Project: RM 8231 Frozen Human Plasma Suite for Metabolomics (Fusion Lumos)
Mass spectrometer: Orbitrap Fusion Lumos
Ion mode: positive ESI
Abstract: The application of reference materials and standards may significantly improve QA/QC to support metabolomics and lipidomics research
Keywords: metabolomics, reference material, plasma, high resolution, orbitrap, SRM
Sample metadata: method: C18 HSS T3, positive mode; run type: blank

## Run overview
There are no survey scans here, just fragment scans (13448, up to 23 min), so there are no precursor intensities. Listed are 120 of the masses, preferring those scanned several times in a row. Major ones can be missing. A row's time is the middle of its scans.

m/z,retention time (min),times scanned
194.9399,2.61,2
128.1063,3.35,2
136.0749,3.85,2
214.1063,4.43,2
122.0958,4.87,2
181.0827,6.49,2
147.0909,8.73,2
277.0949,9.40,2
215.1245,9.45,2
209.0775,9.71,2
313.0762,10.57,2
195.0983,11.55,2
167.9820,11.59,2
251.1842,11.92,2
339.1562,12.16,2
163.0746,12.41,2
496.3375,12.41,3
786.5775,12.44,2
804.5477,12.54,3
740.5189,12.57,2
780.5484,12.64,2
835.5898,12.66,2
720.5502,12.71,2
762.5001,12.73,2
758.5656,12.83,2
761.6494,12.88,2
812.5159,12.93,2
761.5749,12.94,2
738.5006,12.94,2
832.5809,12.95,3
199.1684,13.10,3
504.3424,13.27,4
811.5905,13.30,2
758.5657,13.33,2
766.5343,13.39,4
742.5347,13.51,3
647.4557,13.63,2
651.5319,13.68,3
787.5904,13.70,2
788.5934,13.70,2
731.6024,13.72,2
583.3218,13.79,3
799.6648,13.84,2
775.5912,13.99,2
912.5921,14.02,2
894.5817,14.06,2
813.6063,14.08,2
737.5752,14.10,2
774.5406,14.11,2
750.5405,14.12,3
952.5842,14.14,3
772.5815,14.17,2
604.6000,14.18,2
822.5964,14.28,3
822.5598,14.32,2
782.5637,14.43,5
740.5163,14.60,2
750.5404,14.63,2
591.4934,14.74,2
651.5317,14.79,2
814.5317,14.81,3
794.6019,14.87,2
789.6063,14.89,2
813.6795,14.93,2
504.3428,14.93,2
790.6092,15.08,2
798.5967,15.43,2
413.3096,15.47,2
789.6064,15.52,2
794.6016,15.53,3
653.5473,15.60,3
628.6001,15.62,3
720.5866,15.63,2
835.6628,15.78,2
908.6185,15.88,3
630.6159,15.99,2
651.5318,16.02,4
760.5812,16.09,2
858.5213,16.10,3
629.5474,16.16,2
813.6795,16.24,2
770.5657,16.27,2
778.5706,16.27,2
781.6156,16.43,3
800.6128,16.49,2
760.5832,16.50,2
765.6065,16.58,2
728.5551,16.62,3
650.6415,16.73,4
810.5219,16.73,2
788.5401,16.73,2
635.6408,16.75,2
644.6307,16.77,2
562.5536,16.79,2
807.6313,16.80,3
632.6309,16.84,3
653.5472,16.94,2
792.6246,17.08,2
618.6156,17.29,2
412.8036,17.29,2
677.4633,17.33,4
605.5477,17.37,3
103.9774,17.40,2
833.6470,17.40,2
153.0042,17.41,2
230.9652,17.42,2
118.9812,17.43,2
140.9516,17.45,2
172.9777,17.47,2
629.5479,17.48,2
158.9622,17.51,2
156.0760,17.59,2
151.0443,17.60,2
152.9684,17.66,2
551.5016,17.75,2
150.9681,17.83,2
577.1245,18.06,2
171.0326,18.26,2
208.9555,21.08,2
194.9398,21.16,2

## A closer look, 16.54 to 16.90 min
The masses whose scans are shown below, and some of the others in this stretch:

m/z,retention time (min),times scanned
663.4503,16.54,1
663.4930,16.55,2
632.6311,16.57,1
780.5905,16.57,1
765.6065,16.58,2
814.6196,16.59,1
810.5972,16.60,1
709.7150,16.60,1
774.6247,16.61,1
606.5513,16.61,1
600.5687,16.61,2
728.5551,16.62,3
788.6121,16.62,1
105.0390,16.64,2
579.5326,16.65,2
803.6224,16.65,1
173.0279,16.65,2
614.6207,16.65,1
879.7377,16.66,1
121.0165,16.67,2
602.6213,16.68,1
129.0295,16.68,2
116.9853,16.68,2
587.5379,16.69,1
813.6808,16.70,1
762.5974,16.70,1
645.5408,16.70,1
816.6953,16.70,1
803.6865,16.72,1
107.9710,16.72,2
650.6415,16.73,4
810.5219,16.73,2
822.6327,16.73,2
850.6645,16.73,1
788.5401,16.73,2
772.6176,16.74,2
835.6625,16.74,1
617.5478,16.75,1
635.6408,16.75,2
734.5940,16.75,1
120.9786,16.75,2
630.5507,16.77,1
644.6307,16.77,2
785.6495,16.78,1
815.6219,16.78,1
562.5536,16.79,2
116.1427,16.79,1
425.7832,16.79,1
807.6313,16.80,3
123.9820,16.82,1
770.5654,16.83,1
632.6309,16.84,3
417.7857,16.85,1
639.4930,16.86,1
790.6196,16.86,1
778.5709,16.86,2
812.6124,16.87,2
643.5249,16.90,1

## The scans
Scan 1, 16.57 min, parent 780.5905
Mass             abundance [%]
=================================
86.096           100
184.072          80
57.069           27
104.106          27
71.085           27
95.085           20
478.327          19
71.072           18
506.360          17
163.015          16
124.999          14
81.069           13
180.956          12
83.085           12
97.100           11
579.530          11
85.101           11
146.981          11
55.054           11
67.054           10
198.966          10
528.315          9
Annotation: Tentative composition C45H83NO7P+. This scan alone may not settle the call. (p = 0.66).
Annotated peaks: 579.530: C37H71O4+ | 478.327: C24H49NO6P+ | 184.072: C5H15NO4P+ | 163.015: C5H8O4P+ | 124.999: C2H6O4P+ | 104.106: C5H14NO+ | 97.100: C7H13+ | 95.085: C7H11+ | 86.096: C5H12N+ | 85.101: C6H13+ | 83.085: C6H11+ | 81.069: C6H9+ | 71.085: C5H11+ | 67.054: C5H7+ | 57.069: C4H9+ | 55.054: C4H7+

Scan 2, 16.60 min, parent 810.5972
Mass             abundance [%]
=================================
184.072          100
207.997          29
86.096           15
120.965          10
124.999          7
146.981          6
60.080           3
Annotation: Ion C46H85NO8P+, likely [M+H]+ of C46H84NO8P; structure open. (p = 0.91).
Annotated peaks: 184.072: C5H15NO4P+ | 124.999: C2H6O4P+ | 86.096: C5H12N+

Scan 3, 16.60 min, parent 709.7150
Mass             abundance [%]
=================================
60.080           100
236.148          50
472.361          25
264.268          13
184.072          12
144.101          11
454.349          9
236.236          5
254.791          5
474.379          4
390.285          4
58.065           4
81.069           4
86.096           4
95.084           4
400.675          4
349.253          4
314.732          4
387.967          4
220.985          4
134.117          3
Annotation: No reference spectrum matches. No confident formula. Small ions: 144.101 C7H14NO2+, 60.080 C3H10N+.

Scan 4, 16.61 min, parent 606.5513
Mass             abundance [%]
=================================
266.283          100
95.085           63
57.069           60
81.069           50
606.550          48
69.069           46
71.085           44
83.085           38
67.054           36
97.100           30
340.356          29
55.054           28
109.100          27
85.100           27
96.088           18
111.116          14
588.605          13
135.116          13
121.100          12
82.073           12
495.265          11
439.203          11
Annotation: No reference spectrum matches. No confident formula. Small ions: 135.116 C10H15+, 121.100 C9H13+, 111.116 C8H15+, 109.100 C8H13+, 97.100 C7H13+, 95.085 C7H11+, 85.100 C6H13+, 83.085 C6H11+, 81.069 C6H9+, 71.085 C5H11+, 69.069 C5H9+, 67.054 C5H7+, 57.069 C4H9+, 55.054 C4H7+.

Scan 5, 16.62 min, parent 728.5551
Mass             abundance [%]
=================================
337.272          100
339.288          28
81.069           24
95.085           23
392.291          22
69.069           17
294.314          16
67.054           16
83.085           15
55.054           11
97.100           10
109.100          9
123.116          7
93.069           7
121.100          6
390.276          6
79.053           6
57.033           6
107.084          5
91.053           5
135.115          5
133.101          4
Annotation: Ion formula C41H79NO7P+; adduct and structure open. (p = 1.00).
Annotated peaks: 390.276: C27H36NO+ | 339.288: C21H39O3+ | 337.272: C21H37O3+ | 294.314: C20H40N+ | 135.115: C10H15+ | 123.116: C9H15+ | 121.100: C9H13+ | 109.100: C8H13+ | 107.084: C8H11+ | 97.100: C7H13+ | 95.085: C7H11+ | 93.069: C7H9+ | 91.053: C7H7+ | 83.085: C6H11+ | 81.069: C6H9+ | 79.053: C6H7+ | 69.069: C5H9+ | 67.054: C5H7+ | 57.033: C3H5O+ | 55.054: C4H7+

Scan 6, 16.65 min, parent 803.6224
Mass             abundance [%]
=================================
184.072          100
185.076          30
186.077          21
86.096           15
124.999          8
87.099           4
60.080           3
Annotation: Tentative composition C44H88N2O8P+. Another ion of the same compound would help confirm this. (p = 0.79).
Annotated peaks: 184.072: C5H15NO4P+ | 124.999: C2H6O4P+ | 86.096: C5H12N+

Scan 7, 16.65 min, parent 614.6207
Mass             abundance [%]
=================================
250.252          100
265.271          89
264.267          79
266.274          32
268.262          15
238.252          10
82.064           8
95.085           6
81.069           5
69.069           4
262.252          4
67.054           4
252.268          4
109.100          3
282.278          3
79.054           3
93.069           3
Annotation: Tentative composition C42H80NO+. (p = 0.78).
Annotated peaks: 268.262: C17H34NO+ | 264.267: C18H34N+ | 250.252: C17H32N+ | 238.252: C16H32N+ | 95.085: C7H11+ | 82.064: C5H8N+ | 81.069: C6H9+ | 69.069: C5H9+

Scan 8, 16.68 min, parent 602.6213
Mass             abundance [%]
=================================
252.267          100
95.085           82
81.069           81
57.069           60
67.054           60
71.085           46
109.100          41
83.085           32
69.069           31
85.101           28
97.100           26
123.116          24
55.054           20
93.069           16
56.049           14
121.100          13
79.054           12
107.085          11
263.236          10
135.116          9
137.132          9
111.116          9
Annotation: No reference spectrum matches. Tentative formulas, best first: C41H80NO+, score 0.79. Assuming C41H80NO+: peaks explained: 263.236 C18H31O+, 252.267 C17H34N+, 137.132 C10H17+, 135.116 C10H15+, 123.116 C9H15+, 121.100 C9H13+, 111.116 C8H15+, 109.100 C8H13+, 107.085 C8H11+, 97.100 C7H13+, 95.085 C7H11+, 93.069 C7H9+, 85.101 C6H13+, 83.085 C6H11+, 81.069 C6H9+, 79.054 C6H7+, 71.085 C5H11+, 69.069 C5H9+, 67.054 C5H7+, 57.069 C4H9+, 56.049 C3H6N+, 55.054 C4H7+.

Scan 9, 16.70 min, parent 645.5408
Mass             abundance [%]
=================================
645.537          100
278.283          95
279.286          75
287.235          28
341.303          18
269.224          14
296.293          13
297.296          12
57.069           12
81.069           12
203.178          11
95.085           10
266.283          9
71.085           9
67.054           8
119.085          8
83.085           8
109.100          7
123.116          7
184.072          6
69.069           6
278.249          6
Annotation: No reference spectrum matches. No confident formula. Small ions: 123.116 C9H15+, 119.085 C9H11+, 109.100 C8H13+, 95.085 C7H11+, 83.085 C6H11+, 81.069 C6H9+, 71.085 C5H11+, 69.069 C5H9+, 67.054 C5H7+, 57.069 C4H9+.

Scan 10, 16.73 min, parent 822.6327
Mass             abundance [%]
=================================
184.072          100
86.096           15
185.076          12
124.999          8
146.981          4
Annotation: Probably PC O-40:5, C48H88NO7P, as [M+H]+. (p = 0.89).
Annotated peaks: 184.072: C5H15NO4P+ | 124.999: C2H6O4P+ | 86.096: C5H12N+

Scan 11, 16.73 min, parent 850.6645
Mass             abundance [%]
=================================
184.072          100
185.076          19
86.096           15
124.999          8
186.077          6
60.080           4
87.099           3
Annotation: Lipid: PC O-42:5 (C50H92NO7P, [M+H]+).
Annotated peaks: 184.072: C5H15NO4P+ | 124.999: C2H6O4P+ | 86.096: C5H12N+ | 60.080: C3H10N+

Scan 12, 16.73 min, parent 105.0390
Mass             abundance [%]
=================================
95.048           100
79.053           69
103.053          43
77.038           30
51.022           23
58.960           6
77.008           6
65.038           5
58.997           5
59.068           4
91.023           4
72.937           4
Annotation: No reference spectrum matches. No confident formula.

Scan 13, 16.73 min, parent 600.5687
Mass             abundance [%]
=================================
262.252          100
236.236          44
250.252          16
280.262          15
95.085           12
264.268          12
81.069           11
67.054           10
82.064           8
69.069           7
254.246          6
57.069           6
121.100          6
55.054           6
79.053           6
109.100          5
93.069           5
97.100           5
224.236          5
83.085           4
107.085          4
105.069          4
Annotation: Ion C40H74NO2+, likely [M+H-H2O]+ of C40H75NO3; structure open. (p = 0.93).
Annotated peaks: 280.262: C18H34NO+ | 264.268: C18H34N+ | 262.252: C18H32N+ | 254.246: C16H32NO+ | 236.236: C16H30N+ | 224.236: C15H30N+ | 121.100: C9H13+ | 109.100: C8H13+ | 107.085: C8H11+ | 97.100: C7H13+ | 95.085: C7H11+ | 93.069: C7H9+ | 83.085: C6H11+ | 82.064: C5H8N+ | 81.069: C6H9+ | 79.053: C6H7+ | 69.069: C5H9+ | 67.054: C5H7+ | 57.069: C4H9+ | 55.054: C4H7+

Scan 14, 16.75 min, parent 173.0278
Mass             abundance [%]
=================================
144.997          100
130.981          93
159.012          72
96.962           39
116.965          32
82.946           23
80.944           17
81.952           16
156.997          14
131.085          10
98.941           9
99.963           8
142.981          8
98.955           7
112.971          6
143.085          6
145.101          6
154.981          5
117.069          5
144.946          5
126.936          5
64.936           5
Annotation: Likely inorganic or metal-containing ion. This scan alone may not settle the call. (p = 0.78)

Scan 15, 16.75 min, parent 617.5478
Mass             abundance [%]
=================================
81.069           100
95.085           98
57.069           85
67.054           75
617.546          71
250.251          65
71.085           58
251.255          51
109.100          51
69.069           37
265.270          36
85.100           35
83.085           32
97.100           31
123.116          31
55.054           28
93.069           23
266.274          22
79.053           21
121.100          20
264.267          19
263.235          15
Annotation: Tentative composition C40H73O4+.
Annotated peaks: 617.546: precursor | 263.235: C18H31O+ | 123.116: C9H15+ | 121.100: C9H13+ | 109.100: C8H13+ | 97.100: C7H13+ | 95.085: C7H11+ | 93.069: C7H9+ | 85.100: C6H13+ | 83.085: C6H11+ | 81.069: C6H9+ | 79.053: C6H7+ | 71.085: C5H11+ | 69.069: C5H9+ | 67.054: C5H7+ | 57.069: C4H9+ | 55.054: C4H7+

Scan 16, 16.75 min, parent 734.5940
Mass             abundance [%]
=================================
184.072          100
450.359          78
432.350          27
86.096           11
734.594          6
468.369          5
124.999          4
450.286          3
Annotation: Tentative composition C41H83NO7P+. What was isolated is the M+2 isotope of that ion. (p = 0.52)

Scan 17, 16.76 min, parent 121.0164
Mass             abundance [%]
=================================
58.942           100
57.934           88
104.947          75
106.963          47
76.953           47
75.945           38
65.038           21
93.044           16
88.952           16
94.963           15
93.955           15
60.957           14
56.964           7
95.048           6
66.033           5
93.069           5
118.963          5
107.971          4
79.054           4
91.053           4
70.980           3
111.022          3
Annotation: Likely inorganic or metal-containing ion. (p = 0.80)

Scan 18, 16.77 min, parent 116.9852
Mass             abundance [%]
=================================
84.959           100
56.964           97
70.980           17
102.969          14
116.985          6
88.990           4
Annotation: Likely inorganic or metal-containing ion. (p = 0.80)

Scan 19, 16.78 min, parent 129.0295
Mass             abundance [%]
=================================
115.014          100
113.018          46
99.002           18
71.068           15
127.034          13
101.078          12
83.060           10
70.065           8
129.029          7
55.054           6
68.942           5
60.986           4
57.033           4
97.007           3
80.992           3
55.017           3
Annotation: Likely magnesium adduct ion: MgC6H5N2+. (p = 0.91)

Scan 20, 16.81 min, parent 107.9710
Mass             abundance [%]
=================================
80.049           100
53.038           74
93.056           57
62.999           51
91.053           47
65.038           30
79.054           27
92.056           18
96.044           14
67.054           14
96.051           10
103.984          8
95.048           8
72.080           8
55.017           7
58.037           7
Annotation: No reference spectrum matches. No confident formula.

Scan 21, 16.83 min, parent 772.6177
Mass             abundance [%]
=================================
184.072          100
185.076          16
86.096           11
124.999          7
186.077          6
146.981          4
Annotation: Lipid PC O-36:2 (C44H86NO7P, [M+H]+); chains and positions are not fixed. (p = 0.96).
Annotated peaks: 184.072: C5H15NO4P+ | 124.999: C2H6O4P+ | 86.096: C5H12N+

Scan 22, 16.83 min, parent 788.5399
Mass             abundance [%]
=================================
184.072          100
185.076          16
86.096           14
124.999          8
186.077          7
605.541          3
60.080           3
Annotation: Probably PS 36:2, C42H78NO10P, as [M+H]+. (p = 0.86).
Annotated peaks: 184.072: C5H15NO4P+ | 124.999: C2H6O4P+ | 86.096: C5H12N+

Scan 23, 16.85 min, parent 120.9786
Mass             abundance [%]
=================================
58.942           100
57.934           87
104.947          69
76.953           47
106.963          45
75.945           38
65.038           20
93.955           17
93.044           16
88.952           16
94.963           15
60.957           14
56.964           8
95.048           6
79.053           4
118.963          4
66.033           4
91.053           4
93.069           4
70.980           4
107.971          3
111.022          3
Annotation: Likely inorganic or metal-containing ion. (p = 0.80)

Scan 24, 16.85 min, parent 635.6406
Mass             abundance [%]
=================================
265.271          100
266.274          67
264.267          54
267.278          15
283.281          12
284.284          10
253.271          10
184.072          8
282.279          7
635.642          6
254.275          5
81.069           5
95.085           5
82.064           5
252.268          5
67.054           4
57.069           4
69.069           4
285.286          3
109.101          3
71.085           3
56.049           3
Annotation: Tentative composition C41H83N2O2+. Another ion of the same compound would help confirm this.

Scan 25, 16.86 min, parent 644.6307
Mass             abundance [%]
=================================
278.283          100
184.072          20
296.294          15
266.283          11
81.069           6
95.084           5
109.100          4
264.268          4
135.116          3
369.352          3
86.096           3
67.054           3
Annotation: Ion C43H82NO2+, likely [M+H-H2O]+ of C43H83NO3; structure open. (p = 0.93). Likely class: Sphingolipids.
Annotated peaks: 296.294: C19H38NO+ | 278.283: C19H36N+ | 266.283: C18H36N+ | 109.100: C8H13+ | 95.084: C7H11+ | 81.069: C6H9+

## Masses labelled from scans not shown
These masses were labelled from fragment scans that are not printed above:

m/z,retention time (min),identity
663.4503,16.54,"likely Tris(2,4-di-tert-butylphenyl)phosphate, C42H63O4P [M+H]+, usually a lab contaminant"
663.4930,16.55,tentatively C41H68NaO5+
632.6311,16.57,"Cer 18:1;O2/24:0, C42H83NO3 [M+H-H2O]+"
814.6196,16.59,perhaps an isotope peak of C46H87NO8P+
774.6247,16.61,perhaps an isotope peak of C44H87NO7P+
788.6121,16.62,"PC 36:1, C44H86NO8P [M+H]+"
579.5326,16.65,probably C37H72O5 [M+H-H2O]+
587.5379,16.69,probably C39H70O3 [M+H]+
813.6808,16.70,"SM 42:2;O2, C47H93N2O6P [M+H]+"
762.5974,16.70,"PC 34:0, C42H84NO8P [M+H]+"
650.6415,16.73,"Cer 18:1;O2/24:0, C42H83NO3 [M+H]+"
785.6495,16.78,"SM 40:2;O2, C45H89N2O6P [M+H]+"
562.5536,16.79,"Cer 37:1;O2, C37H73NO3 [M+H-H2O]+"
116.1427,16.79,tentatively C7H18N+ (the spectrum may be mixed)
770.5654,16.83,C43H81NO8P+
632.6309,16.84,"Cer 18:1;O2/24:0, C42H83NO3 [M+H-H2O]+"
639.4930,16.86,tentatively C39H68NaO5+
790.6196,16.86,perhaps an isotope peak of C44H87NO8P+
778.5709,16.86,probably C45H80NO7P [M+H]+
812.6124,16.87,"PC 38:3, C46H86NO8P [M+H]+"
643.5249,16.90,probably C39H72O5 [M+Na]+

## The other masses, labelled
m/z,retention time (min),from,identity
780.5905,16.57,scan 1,tentatively C45H83NO7P+
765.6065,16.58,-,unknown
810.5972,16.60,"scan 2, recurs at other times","probably C46H84NO8P [M+H]+ (perhaps background, or a peak's tail)"
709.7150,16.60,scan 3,unknown
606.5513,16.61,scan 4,unknown
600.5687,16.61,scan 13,probably C40H75NO3 [M+H-H2O]+
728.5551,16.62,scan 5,C41H79NO7P+
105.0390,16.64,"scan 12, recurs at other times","unknown (perhaps background, or a peak's tail)"
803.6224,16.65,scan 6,tentatively C44H88N2O8P+
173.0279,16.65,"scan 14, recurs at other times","probably an inorganic or metal-containing ion (perhaps background, or a peak's tail)"
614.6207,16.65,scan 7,tentatively C42H80NO+
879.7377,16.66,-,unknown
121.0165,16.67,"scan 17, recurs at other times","probably an inorganic or metal-containing ion (perhaps background, or a peak's tail)"
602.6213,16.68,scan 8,unknown
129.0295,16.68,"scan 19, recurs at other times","probably a magnesium adduct ion (perhaps background, or a peak's tail)"
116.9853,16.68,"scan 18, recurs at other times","probably an inorganic or metal-containing ion (perhaps background, or a peak's tail)"
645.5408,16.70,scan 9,unknown
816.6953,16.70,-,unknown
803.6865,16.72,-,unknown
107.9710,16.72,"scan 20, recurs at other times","unknown (perhaps background, or a peak's tail)"
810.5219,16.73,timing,probably [M+Na]+ of the molecule that gives 788.5401 (likely PS 36:2)
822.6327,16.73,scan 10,"likely PC O-40:5, C48H88NO7P [M+H]+"
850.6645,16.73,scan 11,"PC O-42:5, C50H92NO7P [M+H]+"
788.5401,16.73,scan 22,"likely PS 36:2, C42H78NO10P [M+H]+"
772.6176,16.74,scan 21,"PC O-36:2, C44H86NO7P [M+H]+"
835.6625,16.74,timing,probably [M+Na]+ of the molecule that gives 813.6808 (SM 42:2;O2)
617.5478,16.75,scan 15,tentatively C40H73O4+
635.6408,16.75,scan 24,tentatively C41H83N2O2+
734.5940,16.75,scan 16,perhaps an isotope peak of C41H83NO7P+
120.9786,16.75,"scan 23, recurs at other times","probably an inorganic or metal-containing ion (perhaps background, or a peak's tail)"
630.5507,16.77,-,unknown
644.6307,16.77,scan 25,probably C43H83NO3 [M+H-H2O]+
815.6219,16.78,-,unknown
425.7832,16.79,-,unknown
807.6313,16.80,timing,probably [M+Na]+ of the molecule that gives 785.6495 (SM 40:2;O2)
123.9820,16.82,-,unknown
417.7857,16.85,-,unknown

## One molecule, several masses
- At 16.70 min, 2 masses probably come from one molecule, SM 42:2;O2 (C47H93N2O6P): 813.6808 [M+H]+ and 835.6625 [M+Na]+.
- At 16.73 min, 2 masses probably come from one molecule, likely PS 36:2 (C42H78NO10P): 788.5401 [M+H]+ and 810.5219 [M+Na]+.
- At 16.78 min, 2 masses probably come from one molecule, SM 40:2;O2 (C45H89N2O6P): 785.6495 [M+H]+ and 807.6313 [M+Na]+.